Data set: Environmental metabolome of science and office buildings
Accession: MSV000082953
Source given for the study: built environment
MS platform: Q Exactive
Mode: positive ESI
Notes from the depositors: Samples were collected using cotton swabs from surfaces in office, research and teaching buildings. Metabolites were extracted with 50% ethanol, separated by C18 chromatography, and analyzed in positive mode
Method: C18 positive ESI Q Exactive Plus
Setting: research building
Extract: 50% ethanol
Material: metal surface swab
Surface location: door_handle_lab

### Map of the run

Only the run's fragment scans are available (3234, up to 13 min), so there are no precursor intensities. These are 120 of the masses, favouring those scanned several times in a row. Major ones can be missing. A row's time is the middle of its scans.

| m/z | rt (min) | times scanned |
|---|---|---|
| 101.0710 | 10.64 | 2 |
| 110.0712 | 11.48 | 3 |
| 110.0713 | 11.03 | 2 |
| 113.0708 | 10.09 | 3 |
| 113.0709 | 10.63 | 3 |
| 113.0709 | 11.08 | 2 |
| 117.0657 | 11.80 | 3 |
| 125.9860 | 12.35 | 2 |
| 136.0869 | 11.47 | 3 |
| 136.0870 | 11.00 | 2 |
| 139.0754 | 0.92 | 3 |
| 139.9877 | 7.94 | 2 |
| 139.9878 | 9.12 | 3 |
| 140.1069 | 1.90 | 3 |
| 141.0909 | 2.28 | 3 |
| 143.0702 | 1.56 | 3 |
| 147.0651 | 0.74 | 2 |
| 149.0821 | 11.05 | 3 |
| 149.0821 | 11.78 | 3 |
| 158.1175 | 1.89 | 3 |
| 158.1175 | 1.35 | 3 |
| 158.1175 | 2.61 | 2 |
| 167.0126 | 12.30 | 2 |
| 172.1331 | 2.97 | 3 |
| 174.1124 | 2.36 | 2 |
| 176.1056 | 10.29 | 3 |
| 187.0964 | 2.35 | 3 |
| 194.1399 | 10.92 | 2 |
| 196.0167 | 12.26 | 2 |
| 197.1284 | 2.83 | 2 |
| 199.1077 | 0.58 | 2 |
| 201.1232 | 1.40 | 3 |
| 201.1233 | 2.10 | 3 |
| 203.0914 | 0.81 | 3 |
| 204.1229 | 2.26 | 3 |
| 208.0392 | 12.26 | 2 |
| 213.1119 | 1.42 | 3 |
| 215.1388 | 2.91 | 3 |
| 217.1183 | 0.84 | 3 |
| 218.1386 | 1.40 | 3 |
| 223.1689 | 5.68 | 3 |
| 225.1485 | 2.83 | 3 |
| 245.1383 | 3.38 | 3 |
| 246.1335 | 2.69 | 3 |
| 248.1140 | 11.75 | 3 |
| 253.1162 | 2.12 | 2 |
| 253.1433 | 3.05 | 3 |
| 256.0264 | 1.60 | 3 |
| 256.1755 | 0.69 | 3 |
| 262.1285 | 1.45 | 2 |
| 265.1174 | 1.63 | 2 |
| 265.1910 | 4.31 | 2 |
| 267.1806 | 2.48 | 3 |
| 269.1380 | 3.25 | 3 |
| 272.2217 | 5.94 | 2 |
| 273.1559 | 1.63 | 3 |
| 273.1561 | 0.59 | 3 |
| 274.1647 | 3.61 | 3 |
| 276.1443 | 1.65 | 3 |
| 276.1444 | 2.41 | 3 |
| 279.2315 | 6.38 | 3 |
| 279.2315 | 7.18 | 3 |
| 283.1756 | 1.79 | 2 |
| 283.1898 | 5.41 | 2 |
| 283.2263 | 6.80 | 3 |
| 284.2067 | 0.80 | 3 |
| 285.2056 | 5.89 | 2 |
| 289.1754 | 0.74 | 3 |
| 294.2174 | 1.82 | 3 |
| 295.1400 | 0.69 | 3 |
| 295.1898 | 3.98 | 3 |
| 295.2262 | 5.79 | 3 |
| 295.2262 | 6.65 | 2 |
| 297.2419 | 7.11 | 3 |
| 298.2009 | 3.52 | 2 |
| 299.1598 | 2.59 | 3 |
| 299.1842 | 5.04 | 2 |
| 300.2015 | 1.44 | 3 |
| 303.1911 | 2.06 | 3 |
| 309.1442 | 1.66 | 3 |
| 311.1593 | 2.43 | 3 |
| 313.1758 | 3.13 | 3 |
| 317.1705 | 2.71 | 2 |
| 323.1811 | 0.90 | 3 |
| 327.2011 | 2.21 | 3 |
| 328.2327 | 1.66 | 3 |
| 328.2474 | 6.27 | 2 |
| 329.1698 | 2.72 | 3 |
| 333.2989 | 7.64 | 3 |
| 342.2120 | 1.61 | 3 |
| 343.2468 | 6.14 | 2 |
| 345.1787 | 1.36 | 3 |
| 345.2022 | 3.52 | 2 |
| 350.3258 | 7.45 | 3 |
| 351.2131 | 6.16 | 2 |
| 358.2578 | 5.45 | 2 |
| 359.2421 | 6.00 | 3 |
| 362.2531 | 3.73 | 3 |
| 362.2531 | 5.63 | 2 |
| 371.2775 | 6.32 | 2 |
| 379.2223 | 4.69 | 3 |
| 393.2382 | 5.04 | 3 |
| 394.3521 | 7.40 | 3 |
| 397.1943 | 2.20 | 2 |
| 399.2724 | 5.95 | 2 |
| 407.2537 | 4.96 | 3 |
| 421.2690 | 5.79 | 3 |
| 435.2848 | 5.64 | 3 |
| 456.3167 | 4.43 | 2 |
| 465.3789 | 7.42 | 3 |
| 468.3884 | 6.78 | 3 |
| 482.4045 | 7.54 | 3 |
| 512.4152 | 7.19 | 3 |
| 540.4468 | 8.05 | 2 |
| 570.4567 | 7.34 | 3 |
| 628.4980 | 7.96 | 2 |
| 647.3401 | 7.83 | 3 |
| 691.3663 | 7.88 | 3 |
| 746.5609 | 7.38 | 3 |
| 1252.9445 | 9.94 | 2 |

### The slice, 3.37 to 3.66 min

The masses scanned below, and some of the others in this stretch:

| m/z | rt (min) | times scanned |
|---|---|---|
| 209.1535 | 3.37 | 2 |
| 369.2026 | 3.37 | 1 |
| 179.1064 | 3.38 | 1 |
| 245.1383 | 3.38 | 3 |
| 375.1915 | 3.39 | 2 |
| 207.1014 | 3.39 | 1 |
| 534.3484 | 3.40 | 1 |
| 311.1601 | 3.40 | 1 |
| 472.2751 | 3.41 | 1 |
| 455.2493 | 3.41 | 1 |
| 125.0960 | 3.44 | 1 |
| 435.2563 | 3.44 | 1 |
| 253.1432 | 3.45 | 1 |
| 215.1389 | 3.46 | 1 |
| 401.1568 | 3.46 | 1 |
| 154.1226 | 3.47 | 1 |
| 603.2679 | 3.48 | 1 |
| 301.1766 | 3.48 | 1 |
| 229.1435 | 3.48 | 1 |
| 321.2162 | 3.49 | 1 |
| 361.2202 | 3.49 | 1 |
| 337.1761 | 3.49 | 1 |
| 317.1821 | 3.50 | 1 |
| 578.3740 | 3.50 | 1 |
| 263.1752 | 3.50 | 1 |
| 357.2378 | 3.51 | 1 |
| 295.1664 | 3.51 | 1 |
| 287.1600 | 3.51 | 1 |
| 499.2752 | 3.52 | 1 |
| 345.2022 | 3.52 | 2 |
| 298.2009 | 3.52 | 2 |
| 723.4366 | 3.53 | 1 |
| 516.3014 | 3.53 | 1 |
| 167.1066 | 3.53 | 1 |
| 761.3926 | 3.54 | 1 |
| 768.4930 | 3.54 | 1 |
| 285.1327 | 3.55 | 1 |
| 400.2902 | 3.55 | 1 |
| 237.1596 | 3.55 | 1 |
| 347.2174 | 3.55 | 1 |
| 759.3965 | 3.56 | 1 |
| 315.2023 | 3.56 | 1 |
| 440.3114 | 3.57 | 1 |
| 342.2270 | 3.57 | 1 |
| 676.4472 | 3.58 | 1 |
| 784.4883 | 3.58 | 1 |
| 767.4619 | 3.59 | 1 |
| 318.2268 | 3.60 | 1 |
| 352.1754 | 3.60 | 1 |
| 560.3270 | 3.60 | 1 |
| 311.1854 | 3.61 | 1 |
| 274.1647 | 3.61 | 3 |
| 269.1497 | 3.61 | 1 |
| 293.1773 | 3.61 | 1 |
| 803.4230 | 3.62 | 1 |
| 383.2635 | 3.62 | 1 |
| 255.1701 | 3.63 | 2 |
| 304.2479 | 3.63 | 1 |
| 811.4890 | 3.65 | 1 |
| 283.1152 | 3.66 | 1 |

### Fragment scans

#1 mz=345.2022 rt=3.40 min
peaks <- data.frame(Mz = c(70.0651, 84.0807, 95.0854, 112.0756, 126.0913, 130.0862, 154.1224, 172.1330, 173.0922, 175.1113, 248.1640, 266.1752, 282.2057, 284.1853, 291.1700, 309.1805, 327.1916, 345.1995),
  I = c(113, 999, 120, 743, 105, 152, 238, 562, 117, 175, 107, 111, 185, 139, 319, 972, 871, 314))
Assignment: Ion formula probably C16H29N2O6+. Estimated probability 0.83.
Peaks:
- 70.0651 C4H8N+
- 84.0807 C5H10N+
- 95.0854 C7H11+
- 112.0756 C6H10NO+
- 126.0913 C7H12NO+
- 130.0862 C6H12NO2+
- 154.1224 C9H16NO+ loss of C7H13NO5
- 172.1330 C9H18NO2+ loss of C7H11NO4
- 173.0922 C7H13N2O3+ loss of C9H16O3
- 175.1113 C12H15O+
- 248.1640 C15H22NO2+
- 266.1752 C15H24NO3+ loss of CH5NO3
- 284.1853 C15H26NO4+ loss of CH3NO2
- 291.1700 C16H23N2O3+ loss of 3 H2O
- 309.1805 C16H25N2O4+ loss of 2 H2O
- 327.1916 C16H27N2O5+ loss of H2O
- 345.1995 C16H29N2O6+ precursor

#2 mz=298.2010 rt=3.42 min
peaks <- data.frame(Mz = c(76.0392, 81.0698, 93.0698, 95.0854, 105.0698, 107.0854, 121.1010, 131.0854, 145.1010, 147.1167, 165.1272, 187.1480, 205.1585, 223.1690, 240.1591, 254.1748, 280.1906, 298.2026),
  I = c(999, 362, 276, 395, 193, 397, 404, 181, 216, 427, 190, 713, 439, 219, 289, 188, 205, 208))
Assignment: A weak lead: FA 14:2;O amide of glycine, C16H27NO4, [M+H]+. Estimated probability 0.55.
Peaks:
- 76.0392 C2H6NO2+
- 81.0698 C6H9+
- 93.0698 C7H9+
- 95.0854 C7H11+
- 105.0698 C8H9+ loss of C8H19NO4
- 107.0854 C8H11+ loss of C8H17NO4
- 121.1010 C9H13+ loss of C7H15NO4
- 131.0854 C10H11+
- 145.1010 C11H13+
- 147.1167 C11H15+ loss of C5H13NO4
- 165.1272 C11H17O+ loss of C5H11NO3
- 187.1480 C14H19+
- 205.1585 C14H21O+ loss of C2H7NO3
- 223.1690 C14H23O2+ loss of C2H5NO2
- 240.1591 C13H22NO3+ loss of C3H6O
- 254.1748 C14H24NO3+ loss of C2H4O
- 280.1906 C16H26NO3+ loss of H2O
- 298.2026 C16H28NO4+ precursor

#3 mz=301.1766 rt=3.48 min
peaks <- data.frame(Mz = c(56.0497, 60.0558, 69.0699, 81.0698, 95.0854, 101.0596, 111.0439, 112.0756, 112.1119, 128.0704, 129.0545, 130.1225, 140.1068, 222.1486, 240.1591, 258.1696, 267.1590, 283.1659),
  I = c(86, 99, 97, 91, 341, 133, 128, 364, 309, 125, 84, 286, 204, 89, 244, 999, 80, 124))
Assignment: Neutral losses: H2O to 283.1659. Candidate ion formulas, none certain: C14H25N2O5+ 0.65. Top candidate: [M+H]+ of C14H24N2O5. Assuming C14H25N2O5+: fragment formulas: 283.1659 C14H23N2O4+, 258.1696 C13H24NO4+, 240.1591 C13H22NO3+, 222.1486 C13H20NO2+, 140.1068 C8H14NO+, 130.1225 C7H16NO+, 129.0545 C6H9O3+, 128.0704 C6H10NO2+, 112.1119 C7H14N+, 112.0756 C6H10NO+, 111.0439 C6H7O2+, 101.0596 C5H9O2+, 95.0854 C7H11+, 81.0698 C6H9+, 69.0699 C5H9+, 56.0497 C3H6N+.

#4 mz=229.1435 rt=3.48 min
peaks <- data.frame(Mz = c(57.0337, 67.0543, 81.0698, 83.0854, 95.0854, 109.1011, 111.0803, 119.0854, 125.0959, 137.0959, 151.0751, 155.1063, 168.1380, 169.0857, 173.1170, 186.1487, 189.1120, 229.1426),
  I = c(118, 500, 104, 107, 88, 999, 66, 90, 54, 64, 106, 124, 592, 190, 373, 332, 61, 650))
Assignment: Ion C12H21O4+, likely [M+H]+ of C12H20O4; structure open. Estimated probability 0.90.
Peaks:
- 57.0337 C3H5O+ loss of C9H16O3
- 67.0543 C5H7+ loss of C7H14O4
- 81.0698 C6H9+ loss of C6H12O4
- 83.0854 C6H11+ loss of C6H10O4
- 95.0854 C7H11+ loss of C5H10O4
- 109.1011 C8H13+ loss of C4H8O4
- 111.0803 C7H11O+ loss of C5H10O3
- 119.0854 C9H11+
- 125.0959 C8H13O+ loss of C4H8O3
- 137.0959 C9H13O+ loss of C3H8O3
- 151.0751 C9H11O2+
- 155.1063 C9H15O2+ loss of C3H6O2
- 169.0857 C9H13O3+ loss of C3H8O
- 173.1170 C9H17O3+ loss of C3H4O
- 189.1120 C9H17O4+ loss of C3H4
- 229.1426 C12H21O4+ precursor

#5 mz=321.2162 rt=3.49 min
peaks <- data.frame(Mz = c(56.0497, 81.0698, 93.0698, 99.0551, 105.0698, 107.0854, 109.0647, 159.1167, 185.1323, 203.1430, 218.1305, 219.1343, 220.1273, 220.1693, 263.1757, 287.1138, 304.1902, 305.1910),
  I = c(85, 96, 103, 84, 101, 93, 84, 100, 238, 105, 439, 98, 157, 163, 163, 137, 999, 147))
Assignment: Ion C18H29N2O3+; neutral C18H28N2O3, RDBE 6; structure open.
Peaks:
- 56.0497 C3H6N+
- 81.0698 C6H9+
- 93.0698 C7H9+
- 99.0551 C4H7N2O+
- 105.0698 C8H9+
- 107.0854 C8H11+
- 109.0647 C7H9O+
- 159.1167 C12H15+ loss of C6H14N2O3
- 185.1323 C14H17+ loss of C4H12N2O3
- 203.1430 C14H19O+ loss of C4H10N2O2
- 218.1305 C14H18O2+•
- 220.1693 C14H22NO+ loss of C4H7NO2
- 263.1757 C15H23N2O2+ loss of C3H6O
- 304.1902 C18H26NO3+ loss of NH3

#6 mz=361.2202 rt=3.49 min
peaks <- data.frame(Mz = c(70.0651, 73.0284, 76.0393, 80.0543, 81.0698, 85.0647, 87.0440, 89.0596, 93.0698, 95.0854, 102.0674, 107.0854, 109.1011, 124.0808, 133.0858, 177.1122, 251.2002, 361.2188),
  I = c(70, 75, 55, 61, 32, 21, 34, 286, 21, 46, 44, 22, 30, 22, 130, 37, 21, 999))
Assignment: Low-mass fragments fit 133.0858 C6H13O3+, 109.1011 C8H13+, 107.0854 C8H11+, 95.0854 C7H11+, 93.0698 C7H9+, 89.0596 C4H9O2+, 87.0440 C4H7O2+, 85.0647 C5H9O+, 81.0698 C6H9+, 76.0393 C2H6NO2+, 73.0284 C3H5O2+, 70.0651 C4H8N+.

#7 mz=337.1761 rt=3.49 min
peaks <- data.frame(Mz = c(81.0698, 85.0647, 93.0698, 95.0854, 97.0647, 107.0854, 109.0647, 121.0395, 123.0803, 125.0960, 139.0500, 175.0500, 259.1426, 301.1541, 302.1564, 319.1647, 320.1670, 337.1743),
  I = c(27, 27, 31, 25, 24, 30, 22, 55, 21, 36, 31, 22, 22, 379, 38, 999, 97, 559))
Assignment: Neutral losses: H2O to 319.1647, 2 H2O to 301.1541. Candidate ion formulas, none certain: C17H25N2O5+ 0.83. Top candidate: [M+H]+ of C17H24N2O5. Assuming C17H25N2O5+: peaks explained: 319.1647 C17H23N2O4+, 301.1541 C17H21N2O3+, 121.0395 C6H5N2O+.

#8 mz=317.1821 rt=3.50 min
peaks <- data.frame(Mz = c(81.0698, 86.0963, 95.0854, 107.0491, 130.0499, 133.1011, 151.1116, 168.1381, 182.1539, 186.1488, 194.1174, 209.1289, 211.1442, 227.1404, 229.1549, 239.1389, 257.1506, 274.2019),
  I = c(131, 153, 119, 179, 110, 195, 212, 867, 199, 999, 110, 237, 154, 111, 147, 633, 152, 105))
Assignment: Low-mass fragments fit 168.1381 C10H18NO+, 151.1116 C10H15O+, 133.1011 C10H13+, 130.0499 C5H8NO3+, 107.0491 C7H7O+, 95.0854 C7H11+, 86.0963 C5H12N+, 81.0698 C6H9+.

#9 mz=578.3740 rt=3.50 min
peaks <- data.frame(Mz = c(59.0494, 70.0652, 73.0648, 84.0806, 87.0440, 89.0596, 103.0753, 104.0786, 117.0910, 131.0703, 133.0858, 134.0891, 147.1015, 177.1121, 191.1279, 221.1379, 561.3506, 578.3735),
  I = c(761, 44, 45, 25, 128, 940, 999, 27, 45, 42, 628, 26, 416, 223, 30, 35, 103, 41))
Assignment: Likely COCCOCCOCCOCCOCCOCCOCCOCCOCCOCCOCCOCCO (C25H52O13, [M+NH4]+). Estimated probability 0.72. Class: Organooxygen compounds.
Candidates for C25H52O13 [M+NH4]+, with the chance of each:
- COCCOCCOCCOCCOCCOCCOCCOCCOCCOCCOCCOCCO (0.72)
- other (0.28)
Peaks:
- 59.0494 C3H7O+
- 73.0648 C4H9O+
- 87.0440 C4H7O2+
- 89.0596 C4H9O2+
- 103.0753 C5H11O2+ (*CCOCCOC)
- 117.0910 C6H13O2+
- 131.0703 C6H11O3+
- 133.0858 C6H13O3+
- 147.1015 C7H15O3+ (*CCOCCOCCOC)
- 177.1121 C8H17O4+
- 578.3735 C25H56NO13+ precursor

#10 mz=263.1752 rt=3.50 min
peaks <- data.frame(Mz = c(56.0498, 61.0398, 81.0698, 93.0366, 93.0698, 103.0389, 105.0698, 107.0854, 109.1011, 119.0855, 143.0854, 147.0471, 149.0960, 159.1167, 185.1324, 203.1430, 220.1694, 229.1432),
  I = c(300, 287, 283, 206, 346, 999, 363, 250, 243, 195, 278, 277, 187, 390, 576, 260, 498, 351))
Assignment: Neutral losses: HNCO to 220.1694. Low-mass fragments fit 159.1167 C12H15+, 149.0960 C10H13O+, 143.0854 C11H11+, 119.0855 C9H11+, 109.1011 C8H13+, 107.0854 C8H11+, 105.0698 C8H9+, 93.0698 C7H9+, 81.0698 C6H9+, 56.0498 C3H6N+.

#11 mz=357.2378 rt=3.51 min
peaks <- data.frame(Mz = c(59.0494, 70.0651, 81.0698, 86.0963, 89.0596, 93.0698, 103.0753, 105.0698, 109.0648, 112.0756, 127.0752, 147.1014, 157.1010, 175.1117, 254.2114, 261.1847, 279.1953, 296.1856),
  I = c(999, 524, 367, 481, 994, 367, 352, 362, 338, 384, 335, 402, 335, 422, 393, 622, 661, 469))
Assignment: Ion formula probably C18H33N2O5+. Estimated probability 0.80.
Peaks:
- 59.0494 C3H7O+
- 70.0651 C4H8N+
- 81.0698 C6H9+
- 86.0963 C5H12N+
- 93.0698 C7H9+
- 103.0753 C5H11O2+
- 105.0698 C8H9+
- 109.0648 C7H9O+
- 112.0756 C6H10NO+
- 127.0752 C7H11O2+
- 147.1014 C7H15O3+
- 157.1010 C12H13+
- 175.1117 C12H15O+
- 254.2114 C15H28NO2+ loss of C3H5NO3
- 261.1847 C17H25O2+
- 279.1953 C17H27O3+ loss of CH6N2O2
- 296.1856 C16H26NO4+ loss of C2H7NO

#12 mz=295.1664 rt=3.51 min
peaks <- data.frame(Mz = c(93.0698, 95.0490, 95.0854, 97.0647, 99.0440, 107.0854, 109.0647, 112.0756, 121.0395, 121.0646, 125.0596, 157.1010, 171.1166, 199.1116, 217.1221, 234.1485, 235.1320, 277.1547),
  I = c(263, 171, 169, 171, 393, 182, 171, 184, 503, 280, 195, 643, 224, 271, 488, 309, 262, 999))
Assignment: Low-mass fragments fit 171.1166 C13H15+, 157.1010 C12H13+, 125.0596 C7H9O2+, 121.0646 C8H9O+, 112.0756 C6H10NO+, 109.0647 C7H9O+, 107.0854 C8H11+, 99.0440 C5H7O2+, 97.0647 C6H9O+, 95.0854 C7H11+, 95.0490 C6H7O+, 93.0698 C7H9+.

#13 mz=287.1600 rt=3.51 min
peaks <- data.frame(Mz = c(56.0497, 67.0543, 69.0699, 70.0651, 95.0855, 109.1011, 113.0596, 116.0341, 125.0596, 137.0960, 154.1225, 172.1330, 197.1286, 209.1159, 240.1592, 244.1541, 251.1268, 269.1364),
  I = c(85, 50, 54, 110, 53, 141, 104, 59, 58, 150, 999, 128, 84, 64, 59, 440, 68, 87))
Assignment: Ion C13H23N2O5+, likely [M+H]+ of C13H22N2O5; structure open. Estimated probability 0.78.
Peaks:
- 56.0497 C3H6N+
- 67.0543 C5H7+
- 69.0699 C5H9+
- 70.0651 C4H8N+
- 95.0855 C7H11+ loss of C6H12N2O5
- 109.1011 C8H13+ loss of C5H10N2O5
- 113.0596 C6H9O2+ loss of C7H14N2O3
- 116.0341 C4H6NO3+ loss of C9H17NO2
- 125.0596 C7H9O2+ loss of C6H14N2O3
- 137.0960 C9H13O+ loss of C4H10N2O4
- 154.1225 C9H16NO+ loss of C4H7NO4
- 172.1330 C9H18NO2+ loss of C4H5NO3
- 197.1286 C10H17N2O2+ loss of C3H6O3
- 244.1541 C12H22NO4+ loss of HNCO

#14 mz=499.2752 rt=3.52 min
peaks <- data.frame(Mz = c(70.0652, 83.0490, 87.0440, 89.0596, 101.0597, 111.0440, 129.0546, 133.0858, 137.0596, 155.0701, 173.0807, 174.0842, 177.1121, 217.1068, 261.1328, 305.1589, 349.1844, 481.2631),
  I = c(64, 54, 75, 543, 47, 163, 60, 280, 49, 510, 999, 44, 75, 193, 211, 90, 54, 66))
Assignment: Tentatively O=C(O)CCCCC(=O)OCCOCCOCCOCCOCCOCCOCCOCCO or a related isomer (C22H42O12, [M+H]+). Estimated probability 0.51.
Candidates for C22H42O12 [M+H]+, with the chance of each:
- O=C(O)CCCCC(=O)OCCOCCOCCOCCOCCOCCOCCOCCO (0.40)
- O=C(CCCCC(=O)OCCOCCOCCOCCO)OCCOCCOCCOCCO (0.04)
- other (0.56)
Peaks:
- 83.0490 C5H7O+
- 87.0440 C4H7O2+
- 89.0596 C4H9O2+
- 101.0597 C5H9O2+
- 111.0440 C6H7O2+
- 129.0546 C6H9O3+
- 133.0858 C6H13O3+
- 137.0596 C8H9O2+
- 155.0701 C8H11O3+
- 173.0807 C8H13O4+
- 177.1121 C8H17O4+
- 217.1068 C10H17O5+
- 261.1328 C12H21O6+
- 305.1589 C14H25O7+ loss of C8H18O5
- 349.1844 C16H29O8+ loss of C6H14O4
- 481.2631 C22H41O11+ loss of H2O

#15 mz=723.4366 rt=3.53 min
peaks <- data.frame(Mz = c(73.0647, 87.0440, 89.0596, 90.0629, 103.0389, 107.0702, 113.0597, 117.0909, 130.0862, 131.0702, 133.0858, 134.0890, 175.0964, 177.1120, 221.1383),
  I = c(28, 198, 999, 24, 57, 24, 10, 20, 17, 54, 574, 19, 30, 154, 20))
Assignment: C32H66O17, seen as [M+H]+; assigned to HO-PEG16-OH, OCCOCCOCCOCCOCCOCCOCCOCCOCCOCCOCCOCCOCCOCCOCCOCCO. Estimated probability 0.95. Class: Organooxygen compounds.
Candidates for C32H66O17 [M+H]+, with the chance of each:
- HO-PEG16-OH, OCCOCCOCCOCCOCCOCCOCCOCCOCCOCCOCCOCCOCCOCCOCCOCCO (0.95)
- other (0.05)
Peaks:
- 87.0440 C4H7O2+
- 89.0596 C4H9O2+ (*CCOCCO)
- 103.0389 C4H7O3+
- 131.0702 C6H11O3+
- 133.0858 C6H13O3+ (*CCOCCOCCO)
- 177.1120 C8H17O4+ (*CCOCCOCCOCCO)

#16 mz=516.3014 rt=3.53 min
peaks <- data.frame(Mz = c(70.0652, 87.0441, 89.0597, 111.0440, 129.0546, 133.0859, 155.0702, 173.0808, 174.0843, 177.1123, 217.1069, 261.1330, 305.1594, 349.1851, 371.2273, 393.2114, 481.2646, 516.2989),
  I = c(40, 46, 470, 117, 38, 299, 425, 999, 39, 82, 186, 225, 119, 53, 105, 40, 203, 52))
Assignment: Comes out with scan 14, and together they fit one molecule, C22H42O12, as [M+H]+ there and [M+NH4]+ here. The ion is then C22H46NO12+.
Peaks:
- 87.0441 C4H7O2+
- 89.0597 C4H9O2+
- 111.0440 C6H7O2+
- 133.0859 C6H13O3+
- 155.0702 C8H11O3+
- 173.0808 C8H13O4+
- 177.1123 C8H17O4+
- 217.1069 C10H17O5+
- 261.1330 C12H21O6+
- 371.2273 C16H35O9+ loss of C6H11NO3
- 481.2646 C22H41O11+ loss of H2O + NH3
- 516.2989 C22H46NO12+ precursor

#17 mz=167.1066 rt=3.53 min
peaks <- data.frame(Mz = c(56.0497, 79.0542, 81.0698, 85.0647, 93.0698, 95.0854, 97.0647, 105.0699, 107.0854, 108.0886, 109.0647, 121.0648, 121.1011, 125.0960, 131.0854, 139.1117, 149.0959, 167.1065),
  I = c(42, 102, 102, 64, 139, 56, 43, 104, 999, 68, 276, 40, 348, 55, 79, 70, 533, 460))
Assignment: Composition C10H15O2+; not identified further. Estimated probability 1.00.
Peaks:
- 79.0542 C6H7+ loss of C4H8O2
- 81.0698 C6H9+ loss of C4H6O2
- 85.0647 C5H9O+ loss of C5H6O
- 93.0698 C7H9+ loss of C3H6O2
- 95.0854 C7H11+ loss of C3H4O2
- 97.0647 C6H9O+ loss of C4H6O
- 105.0699 C8H9+ loss of C2H6O2
- 107.0854 C8H11+ loss of C2H4O2
- 109.0647 C7H9O+ loss of C3H6O
- 121.1011 C9H13+ loss of CH2O2
- 125.0960 C8H13O+ loss of C2H2O
- 131.0854 C10H11+ loss of 2 H2O
- 139.1117 C9H15O+ loss of CO
- 149.0959 C10H13O+ loss of H2O
- 167.1065 C10H15O2+ precursor

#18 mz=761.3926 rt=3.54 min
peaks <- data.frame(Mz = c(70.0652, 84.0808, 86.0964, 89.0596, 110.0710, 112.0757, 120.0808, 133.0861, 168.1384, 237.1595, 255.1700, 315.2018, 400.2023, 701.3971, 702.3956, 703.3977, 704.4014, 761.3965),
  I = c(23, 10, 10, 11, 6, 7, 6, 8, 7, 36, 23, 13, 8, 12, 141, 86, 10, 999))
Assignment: Appears at about the same time as scan 15, and together they fit one molecule, C32H66O17, as [M+H]+ there and [M+K]+ here. Without that clue: Low-mass fragments fit 168.1384 C10H18NO+, 133.0861 C6H13O3+, 112.0757 C6H10NO+, 89.0596 C4H9O2+, 86.0964 C5H12N+, 84.0808 C5H10N+, 70.0652 C4H8N+.

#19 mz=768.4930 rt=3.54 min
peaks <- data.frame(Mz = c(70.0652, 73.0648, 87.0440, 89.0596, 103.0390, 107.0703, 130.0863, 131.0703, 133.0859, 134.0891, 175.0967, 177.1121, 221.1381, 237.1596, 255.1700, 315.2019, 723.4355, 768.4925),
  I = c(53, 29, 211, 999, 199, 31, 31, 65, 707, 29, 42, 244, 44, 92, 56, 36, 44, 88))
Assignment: Ion C34H74NO17+, likely [M+NH4]+ of C34H70O17; structure open. Estimated probability 0.79.
Candidates for C34H70O17 [M+NH4]+, with the chance of each:
- CCOCCOCCOCCOCCOCCOCCOCCOCCOCCOCCOCCOCCOCCOCCOCCOCCO (in silico) (0.14)
- other (0.86)
Peaks:
- 87.0440 C4H7O2+
- 89.0596 C4H9O2+
- 103.0390 C4H7O3+
- 131.0703 C6H11O3+
- 133.0859 C6H13O3+
- 175.0967 C8H15O4+
- 177.1121 C8H17O4+
- 221.1381 C10H21O5+
- 723.4355 C32H67O17+ loss of C2H7N
- 768.4925 C34H74NO17+ precursor

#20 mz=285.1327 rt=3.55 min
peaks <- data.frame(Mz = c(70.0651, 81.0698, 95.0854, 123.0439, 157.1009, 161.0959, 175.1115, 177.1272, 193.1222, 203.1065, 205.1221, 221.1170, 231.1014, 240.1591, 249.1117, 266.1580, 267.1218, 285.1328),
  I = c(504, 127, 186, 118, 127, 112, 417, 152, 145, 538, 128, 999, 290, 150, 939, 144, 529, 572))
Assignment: Neutral losses: H2O to 267.1218, 2 H2O to 249.1117, 3 H2O to 231.1014, CH2O2 + H2O to 221.1170. Low-mass fragments fit 123.0439 C7H7O2+, 95.0854 C7H11+, 81.0698 C6H9+, 70.0651 C4H8N+.

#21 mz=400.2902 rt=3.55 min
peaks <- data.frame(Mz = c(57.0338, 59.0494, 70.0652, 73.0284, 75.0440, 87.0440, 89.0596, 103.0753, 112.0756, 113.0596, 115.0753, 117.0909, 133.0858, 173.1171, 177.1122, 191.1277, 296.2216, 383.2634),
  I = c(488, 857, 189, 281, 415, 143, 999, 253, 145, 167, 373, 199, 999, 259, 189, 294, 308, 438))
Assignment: Composition C18H42NO8+; not identified further. Estimated probability 0.98. Class: Organooxygen compounds.
Peaks:
- 57.0338 C3H5O+
- 59.0494 C3H7O+
- 73.0284 C3H5O2+
- 75.0440 C3H7O2+
- 87.0440 C4H7O2+
- 89.0596 C4H9O2+
- 103.0753 C5H11O2+
- 113.0596 C6H9O2+
- 115.0753 C6H11O2+
- 117.0909 C6H13O2+
- 133.0858 C6H13O3+
- 173.1171 C9H17O3+
- 177.1122 C8H17O4+
- 191.1277 C9H19O4+
- 296.2216 C17H30NO3+
- 383.2634 C18H39O8+ loss of NH3

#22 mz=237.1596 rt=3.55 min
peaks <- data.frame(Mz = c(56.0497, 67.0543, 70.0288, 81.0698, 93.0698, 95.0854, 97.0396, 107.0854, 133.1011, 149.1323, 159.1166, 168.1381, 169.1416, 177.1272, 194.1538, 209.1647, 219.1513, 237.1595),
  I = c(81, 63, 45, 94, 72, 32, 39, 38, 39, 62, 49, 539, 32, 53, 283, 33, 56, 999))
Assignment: Composition C13H21N2O2+; not identified further. Estimated probability 0.97.
Peaks:
- 56.0497 C3H6N+ loss of C10H15NO2
- 67.0543 C5H7+ loss of C8H14N2O2
- 70.0288 C3H4NO+ loss of C10H17NO
- 81.0698 C6H9+ loss of C7H12N2O2
- 93.0698 C7H9+ loss of C6H12N2O2
- 95.0854 C7H11+ loss of C6H10N2O2
- 97.0396 C4H5N2O+ loss of C9H16O
- 107.0854 C8H11+ loss of C5H10N2O2
- 133.1011 C10H13+ loss of C3H8N2O2
- 149.1323 C11H17+ loss of C2H4N2O2
- 159.1166 C12H15+ loss of CH6N2O2
- 168.1381 C10H18NO+ loss of C3H3NO
- 177.1272 C12H17O+ loss of CH4N2O
- 194.1538 C12H20NO+ loss of HNCO
- 209.1647 C12H21N2O+ loss of CO
- 237.1595 C13H21N2O2+ precursor

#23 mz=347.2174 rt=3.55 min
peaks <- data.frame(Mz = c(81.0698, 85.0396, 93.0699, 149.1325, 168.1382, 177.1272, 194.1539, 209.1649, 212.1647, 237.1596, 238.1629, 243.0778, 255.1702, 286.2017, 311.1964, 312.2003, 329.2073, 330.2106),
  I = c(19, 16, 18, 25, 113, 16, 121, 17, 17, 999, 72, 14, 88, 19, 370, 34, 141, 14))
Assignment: Ion C16H31N2O6+, likely [M+H]+ of C16H30N2O6; structure open. Estimated probability 0.84.
Peaks:
- 168.1382 C10H18NO+ loss of C6H13NO5
- 194.1539 C12H20NO+ loss of C4H11NO5
- 237.1596 C13H21N2O2+
- 255.1702 C13H23N2O3+ loss of C3H8O3
- 311.1964 C16H27N2O4+ loss of 2 H2O
- 329.2073 C16H29N2O5+ loss of H2O

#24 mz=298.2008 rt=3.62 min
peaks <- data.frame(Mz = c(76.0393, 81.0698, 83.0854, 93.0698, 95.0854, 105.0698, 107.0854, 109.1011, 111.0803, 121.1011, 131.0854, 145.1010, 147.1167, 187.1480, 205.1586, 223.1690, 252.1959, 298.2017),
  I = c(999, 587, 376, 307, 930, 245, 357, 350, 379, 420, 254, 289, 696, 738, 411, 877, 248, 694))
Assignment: A weak lead: FA 14:2;O amide of glycine, C16H27NO4, [M+H]+. Estimated probability 0.54.
Peaks:
- 76.0393 C2H6NO2+
- 81.0698 C6H9+
- 83.0854 C6H11+
- 93.0698 C7H9+
- 95.0854 C7H11+
- 105.0698 C8H9+ loss of C8H19NO4
- 107.0854 C8H11+ loss of C8H17NO4
- 109.1011 C8H13+ loss of C8H15NO4
- 111.0803 C7H11O+ loss of C9H17NO3
- 121.1011 C9H13+ loss of C7H15NO4
- 131.0854 C10H11+
- 145.1010 C11H13+
- 147.1167 C11H15+ loss of C5H13NO4
- 187.1480 C14H19+
- 205.1586 C14H21O+ loss of C2H7NO3
- 223.1690 C14H23O2+ loss of C2H5NO2
- 252.1959 C15H26NO2+ loss of CH2O2
- 298.2017 C16H28NO4+ precursor

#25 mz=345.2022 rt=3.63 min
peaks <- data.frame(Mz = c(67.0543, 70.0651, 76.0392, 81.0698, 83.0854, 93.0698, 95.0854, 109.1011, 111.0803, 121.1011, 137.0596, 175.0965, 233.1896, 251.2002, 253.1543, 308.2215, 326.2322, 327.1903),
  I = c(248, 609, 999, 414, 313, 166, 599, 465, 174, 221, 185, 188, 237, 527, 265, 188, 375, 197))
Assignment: Low-mass fragments fit 121.1011 C9H13+, 111.0803 C7H11O+, 109.1011 C8H13+, 95.0854 C7H11+, 93.0698 C7H9+, 83.0854 C6H11+, 81.0698 C6H9+, 76.0392 C2H6NO2+, 70.0651 C4H8N+, 67.0543 C5H7+. Candidate ion formulas, none certain: C16H29N2O6+ 0.19.

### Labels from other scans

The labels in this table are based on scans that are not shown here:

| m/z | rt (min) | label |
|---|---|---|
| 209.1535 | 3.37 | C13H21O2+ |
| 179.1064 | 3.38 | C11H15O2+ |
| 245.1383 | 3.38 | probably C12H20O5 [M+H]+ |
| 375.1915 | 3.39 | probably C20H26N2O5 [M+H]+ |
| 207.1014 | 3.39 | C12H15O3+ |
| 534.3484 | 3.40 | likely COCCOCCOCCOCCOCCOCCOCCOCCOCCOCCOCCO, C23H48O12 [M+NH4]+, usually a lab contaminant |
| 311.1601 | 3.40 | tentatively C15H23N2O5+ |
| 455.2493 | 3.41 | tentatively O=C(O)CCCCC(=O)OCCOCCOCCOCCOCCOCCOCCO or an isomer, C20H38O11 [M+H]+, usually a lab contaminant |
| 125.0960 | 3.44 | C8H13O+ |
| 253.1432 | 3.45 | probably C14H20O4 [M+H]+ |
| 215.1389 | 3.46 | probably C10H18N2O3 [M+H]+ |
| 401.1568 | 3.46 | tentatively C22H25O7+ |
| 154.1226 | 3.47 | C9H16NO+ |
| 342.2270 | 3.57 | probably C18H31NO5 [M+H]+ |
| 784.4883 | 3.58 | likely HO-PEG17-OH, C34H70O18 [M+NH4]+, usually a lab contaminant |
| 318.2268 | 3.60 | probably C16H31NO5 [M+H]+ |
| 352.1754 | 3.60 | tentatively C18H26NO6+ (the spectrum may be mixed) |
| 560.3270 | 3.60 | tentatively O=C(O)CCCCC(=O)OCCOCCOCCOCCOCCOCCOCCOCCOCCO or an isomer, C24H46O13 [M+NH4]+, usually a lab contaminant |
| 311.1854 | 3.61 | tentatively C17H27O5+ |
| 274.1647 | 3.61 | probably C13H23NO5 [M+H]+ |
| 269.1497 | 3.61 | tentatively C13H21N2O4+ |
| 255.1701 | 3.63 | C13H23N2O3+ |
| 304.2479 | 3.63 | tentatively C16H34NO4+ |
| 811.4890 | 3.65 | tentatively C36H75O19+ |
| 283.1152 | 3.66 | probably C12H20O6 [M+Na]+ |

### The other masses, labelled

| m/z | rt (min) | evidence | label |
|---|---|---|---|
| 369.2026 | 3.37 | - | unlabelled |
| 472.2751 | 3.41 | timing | probably [M+NH4]+ of the molecule that gives 455.2493 (tentatively O=C(O)CCCCC(=O)OCCOCCOCCOCCOCCOCCOCCO or an isomer), usually a lab contaminant |
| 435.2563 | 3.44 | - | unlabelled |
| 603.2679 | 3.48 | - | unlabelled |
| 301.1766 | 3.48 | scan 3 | unlabelled |
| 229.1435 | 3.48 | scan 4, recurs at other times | probably C12H20O4 [M+H]+ (perhaps background, or a peak's tail) |
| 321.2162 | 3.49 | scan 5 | C18H29N2O3+ |
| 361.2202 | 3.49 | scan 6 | unlabelled |
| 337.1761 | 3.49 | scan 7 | unlabelled |
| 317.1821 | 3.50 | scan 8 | unlabelled |
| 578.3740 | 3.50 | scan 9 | likely COCCOCCOCCOCCOCCOCCOCCOCCOCCOCCOCCOCCO, C25H52O13 [M+NH4]+, usually a lab contaminant |
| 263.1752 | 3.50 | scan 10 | unlabelled |
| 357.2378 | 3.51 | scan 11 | tentatively C18H33N2O5+ |
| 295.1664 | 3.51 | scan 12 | unlabelled |
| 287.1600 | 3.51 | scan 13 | probably C13H22N2O5 [M+H]+ |
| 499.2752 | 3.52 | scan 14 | tentatively O=C(O)CCCCC(=O)OCCOCCOCCOCCOCCOCCOCCOCCO or an isomer, C22H42O12 [M+H]+, usually a lab contaminant |
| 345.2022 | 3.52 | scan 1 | tentatively C16H29N2O6+ |
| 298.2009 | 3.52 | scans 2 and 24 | tentatively FA 14:2;O amide of glycine, C16H27NO4 [M+H]+ |
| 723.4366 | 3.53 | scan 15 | HO-PEG16-OH, C32H66O17 [M+H]+, usually a lab contaminant |
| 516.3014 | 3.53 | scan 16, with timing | probably [M+NH4]+ of the molecule that gives 499.2752 (tentatively O=C(O)CCCCC(=O)OCCOCCOCCOCCOCCOCCOCCOCCO or an isomer), usually a lab contaminant |
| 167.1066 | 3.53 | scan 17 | C10H15O2+ |
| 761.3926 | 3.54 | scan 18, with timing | probably [M+K]+ of the molecule that gives 723.4366 (HO-PEG16-OH), usually a lab contaminant |
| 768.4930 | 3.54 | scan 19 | probably C34H70O17 [M+NH4]+ |
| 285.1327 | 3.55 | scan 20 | unlabelled |
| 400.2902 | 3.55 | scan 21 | C18H42NO8+ |
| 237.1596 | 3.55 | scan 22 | C13H21N2O2+ |
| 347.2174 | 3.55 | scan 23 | probably C16H30N2O6 [M+H]+ |
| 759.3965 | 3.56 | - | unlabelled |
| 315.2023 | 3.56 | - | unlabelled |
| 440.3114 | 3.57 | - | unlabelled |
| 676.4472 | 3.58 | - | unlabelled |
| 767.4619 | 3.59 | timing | probably [M+H]+ of the molecule that gives 784.4883 (likely HO-PEG17-OH), usually a lab contaminant |
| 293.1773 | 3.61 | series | probably a PEG-type polymer or detergent, in a series 44.026 Da apart in neutral mass |
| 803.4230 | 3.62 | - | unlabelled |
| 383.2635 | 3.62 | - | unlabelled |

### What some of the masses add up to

- At 3.41 min, 2 masses probably come from one molecule, tentatively O=C(O)CCCCC(=O)OCCOCCOCCOCCOCCOCCOCCO or an isomer (C20H38O11), usually a lab contaminant: 455.2493 [M+H]+ and 472.2751 [M+NH4]+.
- At 3.52 min, 2 masses probably come from one molecule, tentatively O=C(O)CCCCC(=O)OCCOCCOCCOCCOCCOCCOCCOCCO or an isomer (C22H42O12), usually a lab contaminant: 499.2752 [M+H]+ and 516.3014 [M+NH4]+.
- At 3.53 min, 2 masses probably come from one molecule, HO-PEG16-OH (C32H66O17), usually a lab contaminant: 723.4366 [M+H]+ and 761.3926 [M+K]+.
- At 3.58 min, 2 masses probably come from one molecule, likely HO-PEG17-OH (C34H70O18), usually a lab contaminant: 784.4883 [M+NH4]+ and 767.4619 [M+H]+.